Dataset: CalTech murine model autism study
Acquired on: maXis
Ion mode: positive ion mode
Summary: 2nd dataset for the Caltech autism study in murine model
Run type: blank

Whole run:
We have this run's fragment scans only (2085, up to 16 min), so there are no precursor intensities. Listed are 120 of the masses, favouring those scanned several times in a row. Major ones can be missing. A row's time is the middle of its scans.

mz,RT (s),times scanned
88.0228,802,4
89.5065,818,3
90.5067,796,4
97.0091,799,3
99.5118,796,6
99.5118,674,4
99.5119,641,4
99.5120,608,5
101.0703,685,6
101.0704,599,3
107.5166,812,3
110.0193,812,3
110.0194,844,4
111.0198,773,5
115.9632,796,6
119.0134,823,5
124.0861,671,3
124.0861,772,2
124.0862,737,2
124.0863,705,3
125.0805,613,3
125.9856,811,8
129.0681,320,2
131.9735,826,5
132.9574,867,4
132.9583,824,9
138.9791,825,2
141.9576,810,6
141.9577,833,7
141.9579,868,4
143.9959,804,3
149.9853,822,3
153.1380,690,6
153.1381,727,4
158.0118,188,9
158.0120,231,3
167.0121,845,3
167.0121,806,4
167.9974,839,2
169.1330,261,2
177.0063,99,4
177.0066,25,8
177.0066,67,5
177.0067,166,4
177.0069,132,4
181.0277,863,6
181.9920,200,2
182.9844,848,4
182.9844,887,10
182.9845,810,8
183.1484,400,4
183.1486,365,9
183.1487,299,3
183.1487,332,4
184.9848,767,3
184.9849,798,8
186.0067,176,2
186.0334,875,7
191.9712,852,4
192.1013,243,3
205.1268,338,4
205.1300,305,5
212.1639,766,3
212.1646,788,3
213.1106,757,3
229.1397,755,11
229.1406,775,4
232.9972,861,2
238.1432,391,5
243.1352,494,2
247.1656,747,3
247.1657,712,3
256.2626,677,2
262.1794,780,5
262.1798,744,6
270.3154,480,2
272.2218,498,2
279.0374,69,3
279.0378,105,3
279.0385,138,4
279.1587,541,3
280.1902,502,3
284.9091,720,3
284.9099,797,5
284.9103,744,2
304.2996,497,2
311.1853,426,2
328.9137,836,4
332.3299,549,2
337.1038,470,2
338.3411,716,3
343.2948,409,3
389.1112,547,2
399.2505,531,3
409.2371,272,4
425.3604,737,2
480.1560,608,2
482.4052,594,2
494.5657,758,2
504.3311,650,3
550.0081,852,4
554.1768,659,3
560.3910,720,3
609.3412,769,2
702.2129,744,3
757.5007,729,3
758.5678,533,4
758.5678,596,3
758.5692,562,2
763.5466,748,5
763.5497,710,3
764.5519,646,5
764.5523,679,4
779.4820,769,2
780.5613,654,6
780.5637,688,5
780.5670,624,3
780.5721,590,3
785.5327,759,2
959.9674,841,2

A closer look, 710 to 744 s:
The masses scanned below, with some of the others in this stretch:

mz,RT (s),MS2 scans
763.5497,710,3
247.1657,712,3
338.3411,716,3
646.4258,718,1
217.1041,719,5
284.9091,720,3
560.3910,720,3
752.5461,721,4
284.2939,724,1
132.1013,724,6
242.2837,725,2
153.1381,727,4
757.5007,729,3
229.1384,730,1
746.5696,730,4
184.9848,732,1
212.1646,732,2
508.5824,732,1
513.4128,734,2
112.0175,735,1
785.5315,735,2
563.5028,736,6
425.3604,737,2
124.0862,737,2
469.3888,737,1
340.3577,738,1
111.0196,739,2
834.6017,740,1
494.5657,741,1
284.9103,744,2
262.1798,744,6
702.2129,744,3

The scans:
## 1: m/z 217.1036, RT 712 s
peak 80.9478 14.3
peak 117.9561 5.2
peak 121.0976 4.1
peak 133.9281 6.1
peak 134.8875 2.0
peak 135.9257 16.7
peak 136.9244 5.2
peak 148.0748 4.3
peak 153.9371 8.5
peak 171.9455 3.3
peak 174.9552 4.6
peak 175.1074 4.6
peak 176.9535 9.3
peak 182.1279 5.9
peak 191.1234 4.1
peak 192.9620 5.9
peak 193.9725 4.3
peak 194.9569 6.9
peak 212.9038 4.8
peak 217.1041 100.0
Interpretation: Reads as inorganic or metal-containing ion. This scan alone may not settle the call.

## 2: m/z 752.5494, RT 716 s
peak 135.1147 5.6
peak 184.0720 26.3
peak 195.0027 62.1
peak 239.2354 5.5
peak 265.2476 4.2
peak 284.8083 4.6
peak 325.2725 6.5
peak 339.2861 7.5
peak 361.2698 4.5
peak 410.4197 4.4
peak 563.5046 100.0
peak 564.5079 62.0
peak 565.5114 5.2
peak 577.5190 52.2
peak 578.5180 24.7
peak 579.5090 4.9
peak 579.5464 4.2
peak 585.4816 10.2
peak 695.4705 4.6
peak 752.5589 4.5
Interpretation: Ion formula C39H79NO10P+; adduct and structure open. Likely class: Glycerophospholipids.
Annotated peaks:
  579.5090 C33H72O5P+
  577.5190 C37H69O4+
  564.5079 C32H71NO4P+
  563.5046 C36H67O4+
  339.2861 C21H39O3+
  325.2725 C20H37O3+
  239.2354 C16H31O+
  184.0720 C5H15NO4P+

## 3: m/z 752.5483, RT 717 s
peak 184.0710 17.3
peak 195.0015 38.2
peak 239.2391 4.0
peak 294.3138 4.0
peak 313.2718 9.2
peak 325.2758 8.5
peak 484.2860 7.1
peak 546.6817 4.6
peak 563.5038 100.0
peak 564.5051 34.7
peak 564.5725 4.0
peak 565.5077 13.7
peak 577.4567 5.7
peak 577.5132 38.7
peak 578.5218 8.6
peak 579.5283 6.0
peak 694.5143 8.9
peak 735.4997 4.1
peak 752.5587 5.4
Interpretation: Best ion formula, uncertain: C39H79NO10P+.
Annotated peaks:
  578.5218 C33H73NO4P+
  577.4567 C32H66O6P+
  564.5725 C37H74NO2+
  563.5038 C36H67O4+
  313.2718 C19H37O3+
  294.3138 C20H40N+

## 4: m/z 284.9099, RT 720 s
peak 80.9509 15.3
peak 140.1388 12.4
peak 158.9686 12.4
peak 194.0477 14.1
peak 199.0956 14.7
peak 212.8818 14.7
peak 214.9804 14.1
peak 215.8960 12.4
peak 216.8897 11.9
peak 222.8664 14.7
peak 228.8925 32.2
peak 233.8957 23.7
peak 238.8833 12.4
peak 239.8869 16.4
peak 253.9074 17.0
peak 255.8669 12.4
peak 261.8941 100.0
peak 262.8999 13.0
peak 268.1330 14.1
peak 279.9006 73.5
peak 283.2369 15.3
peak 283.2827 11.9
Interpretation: Reads as inorganic or metal-containing ion. This scan alone may not settle the call.

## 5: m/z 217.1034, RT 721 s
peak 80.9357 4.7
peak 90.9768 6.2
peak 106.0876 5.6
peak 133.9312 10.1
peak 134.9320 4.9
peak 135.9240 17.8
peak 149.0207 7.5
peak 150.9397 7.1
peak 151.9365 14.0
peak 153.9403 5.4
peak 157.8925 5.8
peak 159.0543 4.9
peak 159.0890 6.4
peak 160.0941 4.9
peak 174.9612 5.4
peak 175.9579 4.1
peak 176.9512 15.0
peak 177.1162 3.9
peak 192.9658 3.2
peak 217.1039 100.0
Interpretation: Reads as inorganic or metal-containing ion. This scan alone may not settle the call.

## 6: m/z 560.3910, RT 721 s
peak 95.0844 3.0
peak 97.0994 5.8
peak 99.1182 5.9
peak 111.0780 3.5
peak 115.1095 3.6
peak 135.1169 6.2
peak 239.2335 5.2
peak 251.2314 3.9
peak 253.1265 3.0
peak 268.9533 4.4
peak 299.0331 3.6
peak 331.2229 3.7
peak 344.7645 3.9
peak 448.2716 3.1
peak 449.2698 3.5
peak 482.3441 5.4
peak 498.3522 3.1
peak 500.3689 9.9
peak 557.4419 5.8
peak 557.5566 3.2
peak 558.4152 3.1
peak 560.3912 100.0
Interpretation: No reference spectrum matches. No formula scored well. Mass differences fit C2H4O2 to 500.3689, C6H6 to 482.3441.

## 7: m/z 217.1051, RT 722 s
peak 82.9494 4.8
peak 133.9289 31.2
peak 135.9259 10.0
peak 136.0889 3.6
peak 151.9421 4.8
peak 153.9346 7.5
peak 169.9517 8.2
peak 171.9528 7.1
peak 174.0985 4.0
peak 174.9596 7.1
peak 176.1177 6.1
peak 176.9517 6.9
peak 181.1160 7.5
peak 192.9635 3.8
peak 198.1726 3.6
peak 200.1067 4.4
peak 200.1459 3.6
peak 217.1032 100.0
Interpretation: Reads as inorganic or metal-containing ion. This scan alone may not settle the call.

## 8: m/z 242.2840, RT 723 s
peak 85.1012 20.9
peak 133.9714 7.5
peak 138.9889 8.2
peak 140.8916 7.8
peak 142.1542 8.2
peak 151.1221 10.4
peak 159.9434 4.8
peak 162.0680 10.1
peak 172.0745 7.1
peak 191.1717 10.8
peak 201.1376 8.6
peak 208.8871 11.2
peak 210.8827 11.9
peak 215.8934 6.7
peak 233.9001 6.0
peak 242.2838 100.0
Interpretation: Ion formula C16H36N+; adduct and structure open.

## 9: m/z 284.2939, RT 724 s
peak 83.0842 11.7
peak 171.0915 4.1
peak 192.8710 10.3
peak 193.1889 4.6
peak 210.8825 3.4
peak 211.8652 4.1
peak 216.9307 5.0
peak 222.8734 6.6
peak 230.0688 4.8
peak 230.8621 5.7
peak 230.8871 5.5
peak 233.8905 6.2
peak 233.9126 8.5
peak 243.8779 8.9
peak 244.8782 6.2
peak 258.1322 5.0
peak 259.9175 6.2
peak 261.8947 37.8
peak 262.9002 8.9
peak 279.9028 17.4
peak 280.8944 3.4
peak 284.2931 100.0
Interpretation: Best ion formula, uncertain: C18H38NO+.

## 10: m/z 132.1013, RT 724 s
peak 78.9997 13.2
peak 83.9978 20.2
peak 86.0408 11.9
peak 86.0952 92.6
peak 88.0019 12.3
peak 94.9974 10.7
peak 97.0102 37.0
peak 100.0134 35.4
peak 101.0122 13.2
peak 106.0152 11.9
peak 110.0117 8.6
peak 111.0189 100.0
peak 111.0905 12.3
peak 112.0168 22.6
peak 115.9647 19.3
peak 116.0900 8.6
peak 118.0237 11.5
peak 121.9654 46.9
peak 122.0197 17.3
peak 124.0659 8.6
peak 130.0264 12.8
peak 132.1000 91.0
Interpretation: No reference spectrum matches. No formula scored well. Mass differences fit CH2O2 to 86.0952.

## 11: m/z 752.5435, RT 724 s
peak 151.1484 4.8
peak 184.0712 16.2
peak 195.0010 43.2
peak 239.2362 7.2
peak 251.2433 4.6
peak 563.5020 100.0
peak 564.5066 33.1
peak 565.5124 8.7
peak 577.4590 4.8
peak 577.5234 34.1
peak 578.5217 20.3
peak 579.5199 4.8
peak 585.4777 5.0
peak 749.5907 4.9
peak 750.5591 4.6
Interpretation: Ion formula C39H79NO10P+; adduct and structure open. Likely class: Glycerophospholipids.
Annotated peaks:
  578.5217 C33H73NO4P+
  577.4590 C32H66O6P+
  563.5020 C36H67O4+
  239.2362 C16H31O+
  151.1484 C11H19+

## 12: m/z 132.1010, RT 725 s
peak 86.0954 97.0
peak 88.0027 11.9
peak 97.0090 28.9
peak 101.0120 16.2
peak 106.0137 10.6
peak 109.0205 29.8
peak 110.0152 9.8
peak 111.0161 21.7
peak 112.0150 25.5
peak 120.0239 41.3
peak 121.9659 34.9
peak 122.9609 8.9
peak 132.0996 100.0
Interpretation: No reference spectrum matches. No formula scored well. Mass differences fit CH2O2 to 86.0954.

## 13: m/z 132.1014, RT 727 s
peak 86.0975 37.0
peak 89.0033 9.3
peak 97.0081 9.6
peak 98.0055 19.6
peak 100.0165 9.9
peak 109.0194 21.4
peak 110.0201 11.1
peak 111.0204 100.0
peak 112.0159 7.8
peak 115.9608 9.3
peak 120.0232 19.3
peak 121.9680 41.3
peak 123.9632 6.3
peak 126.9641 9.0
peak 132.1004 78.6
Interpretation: Ion formula C6H14NO2+; adduct and structure open. Much of the strong signal is not assigned to this ion.

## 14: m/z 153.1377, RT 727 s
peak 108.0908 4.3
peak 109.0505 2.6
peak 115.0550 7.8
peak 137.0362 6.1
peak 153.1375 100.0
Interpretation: Best ion formula, uncertain: C9H17N2+. This scan alone may not settle the call.

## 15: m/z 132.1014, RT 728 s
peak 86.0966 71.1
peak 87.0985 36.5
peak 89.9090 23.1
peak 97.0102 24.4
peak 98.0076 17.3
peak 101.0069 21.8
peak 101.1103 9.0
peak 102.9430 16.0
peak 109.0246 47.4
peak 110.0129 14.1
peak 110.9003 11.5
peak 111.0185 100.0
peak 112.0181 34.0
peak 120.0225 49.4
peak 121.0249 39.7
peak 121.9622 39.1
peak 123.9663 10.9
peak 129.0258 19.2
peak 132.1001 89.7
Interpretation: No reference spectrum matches. No formula scored well. Mass differences fit CH2O2 to 86.0966.

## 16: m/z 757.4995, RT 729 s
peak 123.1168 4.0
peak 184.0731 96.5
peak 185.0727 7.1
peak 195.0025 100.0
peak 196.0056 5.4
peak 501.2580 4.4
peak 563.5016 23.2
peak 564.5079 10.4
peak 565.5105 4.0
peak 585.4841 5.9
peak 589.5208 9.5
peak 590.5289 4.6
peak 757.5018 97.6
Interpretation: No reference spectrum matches. Ranked ion formulas (unconfirmed): C39H75NaO10P+ 0.15.

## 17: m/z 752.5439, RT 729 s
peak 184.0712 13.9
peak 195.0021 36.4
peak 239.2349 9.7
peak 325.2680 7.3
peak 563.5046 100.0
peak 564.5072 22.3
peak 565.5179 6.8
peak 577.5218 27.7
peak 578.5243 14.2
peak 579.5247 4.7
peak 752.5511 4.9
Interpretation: Ion formula C39H79NO10P+; adduct and structure open. Likely class: Glycerophospholipids.
Annotated peaks:
  578.5243 C33H73NO4P+
  577.5218 C37H69O4+
  565.5179 C36H69O4+
  563.5046 C36H67O4+
  239.2349 C16H31O+

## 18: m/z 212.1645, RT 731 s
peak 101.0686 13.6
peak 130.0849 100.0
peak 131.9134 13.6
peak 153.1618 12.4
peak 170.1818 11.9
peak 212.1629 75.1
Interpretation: C12H22NO2+; most likely C12H21NO2 as [M+H]+. No structure assigned.
Annotated peaks:
  212.1629 C12H22NO2+ (precursor)
  130.0849 C6H12NO2+

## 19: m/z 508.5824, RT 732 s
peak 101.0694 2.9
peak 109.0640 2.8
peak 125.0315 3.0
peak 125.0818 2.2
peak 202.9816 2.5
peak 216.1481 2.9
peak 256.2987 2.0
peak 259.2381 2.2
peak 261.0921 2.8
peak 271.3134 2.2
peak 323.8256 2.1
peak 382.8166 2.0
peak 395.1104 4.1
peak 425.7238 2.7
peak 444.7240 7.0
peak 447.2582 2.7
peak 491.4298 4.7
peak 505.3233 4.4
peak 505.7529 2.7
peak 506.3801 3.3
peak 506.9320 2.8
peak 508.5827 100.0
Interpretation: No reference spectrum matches. No formula scored well.

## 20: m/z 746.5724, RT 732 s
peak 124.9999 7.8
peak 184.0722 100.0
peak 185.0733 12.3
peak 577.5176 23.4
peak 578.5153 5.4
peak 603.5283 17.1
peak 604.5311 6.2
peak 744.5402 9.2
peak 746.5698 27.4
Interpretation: C41H81NO8P+; most likely C41H80NO8P as [M+H]+. No structure assigned. Likely class: Glycerophospholipids.
Annotated peaks:
  746.5698 C41H81NO8P+ (precursor)
  578.5153 C36H68NO4+
  577.5176 C37H69O4+
  184.0722 C5H15NO4P+
  124.9999 C2H6O4P+

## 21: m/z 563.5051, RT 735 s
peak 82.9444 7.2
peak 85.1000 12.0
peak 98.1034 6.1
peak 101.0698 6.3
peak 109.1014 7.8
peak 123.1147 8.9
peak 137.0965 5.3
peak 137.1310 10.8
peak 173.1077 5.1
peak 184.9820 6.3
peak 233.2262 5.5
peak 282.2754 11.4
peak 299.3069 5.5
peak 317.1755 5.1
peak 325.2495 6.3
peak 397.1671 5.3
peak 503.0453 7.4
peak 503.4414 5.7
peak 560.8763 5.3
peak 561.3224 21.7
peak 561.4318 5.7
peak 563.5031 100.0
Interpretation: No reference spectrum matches. No formula scored well.

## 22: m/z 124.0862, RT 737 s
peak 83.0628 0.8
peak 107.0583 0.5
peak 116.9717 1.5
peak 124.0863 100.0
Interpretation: Best ion formula, uncertain: C6H10N3+. This scan alone may not settle the call.

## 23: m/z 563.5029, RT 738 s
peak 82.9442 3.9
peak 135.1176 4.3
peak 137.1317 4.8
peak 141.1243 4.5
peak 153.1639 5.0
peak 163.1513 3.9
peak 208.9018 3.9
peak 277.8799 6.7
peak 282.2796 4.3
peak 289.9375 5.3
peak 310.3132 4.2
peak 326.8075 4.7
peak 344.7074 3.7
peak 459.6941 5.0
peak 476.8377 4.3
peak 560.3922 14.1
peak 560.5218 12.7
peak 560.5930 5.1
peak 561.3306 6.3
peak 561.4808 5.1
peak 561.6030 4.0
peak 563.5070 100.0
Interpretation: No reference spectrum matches. No formula scored well.

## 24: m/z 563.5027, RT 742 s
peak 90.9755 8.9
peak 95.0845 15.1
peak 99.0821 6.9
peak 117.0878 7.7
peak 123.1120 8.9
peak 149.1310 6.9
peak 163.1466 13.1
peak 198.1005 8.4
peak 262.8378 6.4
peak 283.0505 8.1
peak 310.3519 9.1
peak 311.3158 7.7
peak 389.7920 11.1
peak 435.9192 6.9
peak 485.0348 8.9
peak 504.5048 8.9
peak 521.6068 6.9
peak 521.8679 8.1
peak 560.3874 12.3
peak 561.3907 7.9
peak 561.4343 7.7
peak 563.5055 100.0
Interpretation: Best ion formula, uncertain: C36H67O4+.

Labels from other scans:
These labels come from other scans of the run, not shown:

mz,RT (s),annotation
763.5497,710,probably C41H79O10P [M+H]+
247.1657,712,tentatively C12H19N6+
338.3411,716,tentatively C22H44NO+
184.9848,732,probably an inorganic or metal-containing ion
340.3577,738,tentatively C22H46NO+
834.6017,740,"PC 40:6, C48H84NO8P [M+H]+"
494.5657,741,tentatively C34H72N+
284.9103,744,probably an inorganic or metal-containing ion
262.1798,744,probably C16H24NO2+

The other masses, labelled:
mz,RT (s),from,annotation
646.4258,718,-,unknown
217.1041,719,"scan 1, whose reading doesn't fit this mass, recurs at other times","unknown (perhaps background, or a peak's tail)"
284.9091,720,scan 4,probably an inorganic or metal-containing ion
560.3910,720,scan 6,unknown
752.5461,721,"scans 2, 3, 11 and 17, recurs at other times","C39H79NO10P+ (perhaps background, or a peak's tail)"
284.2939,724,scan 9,tentatively C18H38NO+
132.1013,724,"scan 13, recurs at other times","probably C6H14NO2+ (the spectrum may be mixed) (perhaps background, or a peak's tail)"
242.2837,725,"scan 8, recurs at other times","probably C16H36N+ (perhaps background, or a peak's tail)"
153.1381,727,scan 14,tentatively C9H17N2+
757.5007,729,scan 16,unknown
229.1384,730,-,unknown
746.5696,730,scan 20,probably C41H80NO8P [M+H]+
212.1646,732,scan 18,probably C12H21NO2 [M+H]+
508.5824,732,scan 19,unknown
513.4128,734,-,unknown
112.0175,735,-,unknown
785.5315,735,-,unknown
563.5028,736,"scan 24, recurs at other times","tentatively C36H67O4+ (perhaps background, or a peak's tail)"
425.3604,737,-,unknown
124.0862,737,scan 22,tentatively C6H10N3+
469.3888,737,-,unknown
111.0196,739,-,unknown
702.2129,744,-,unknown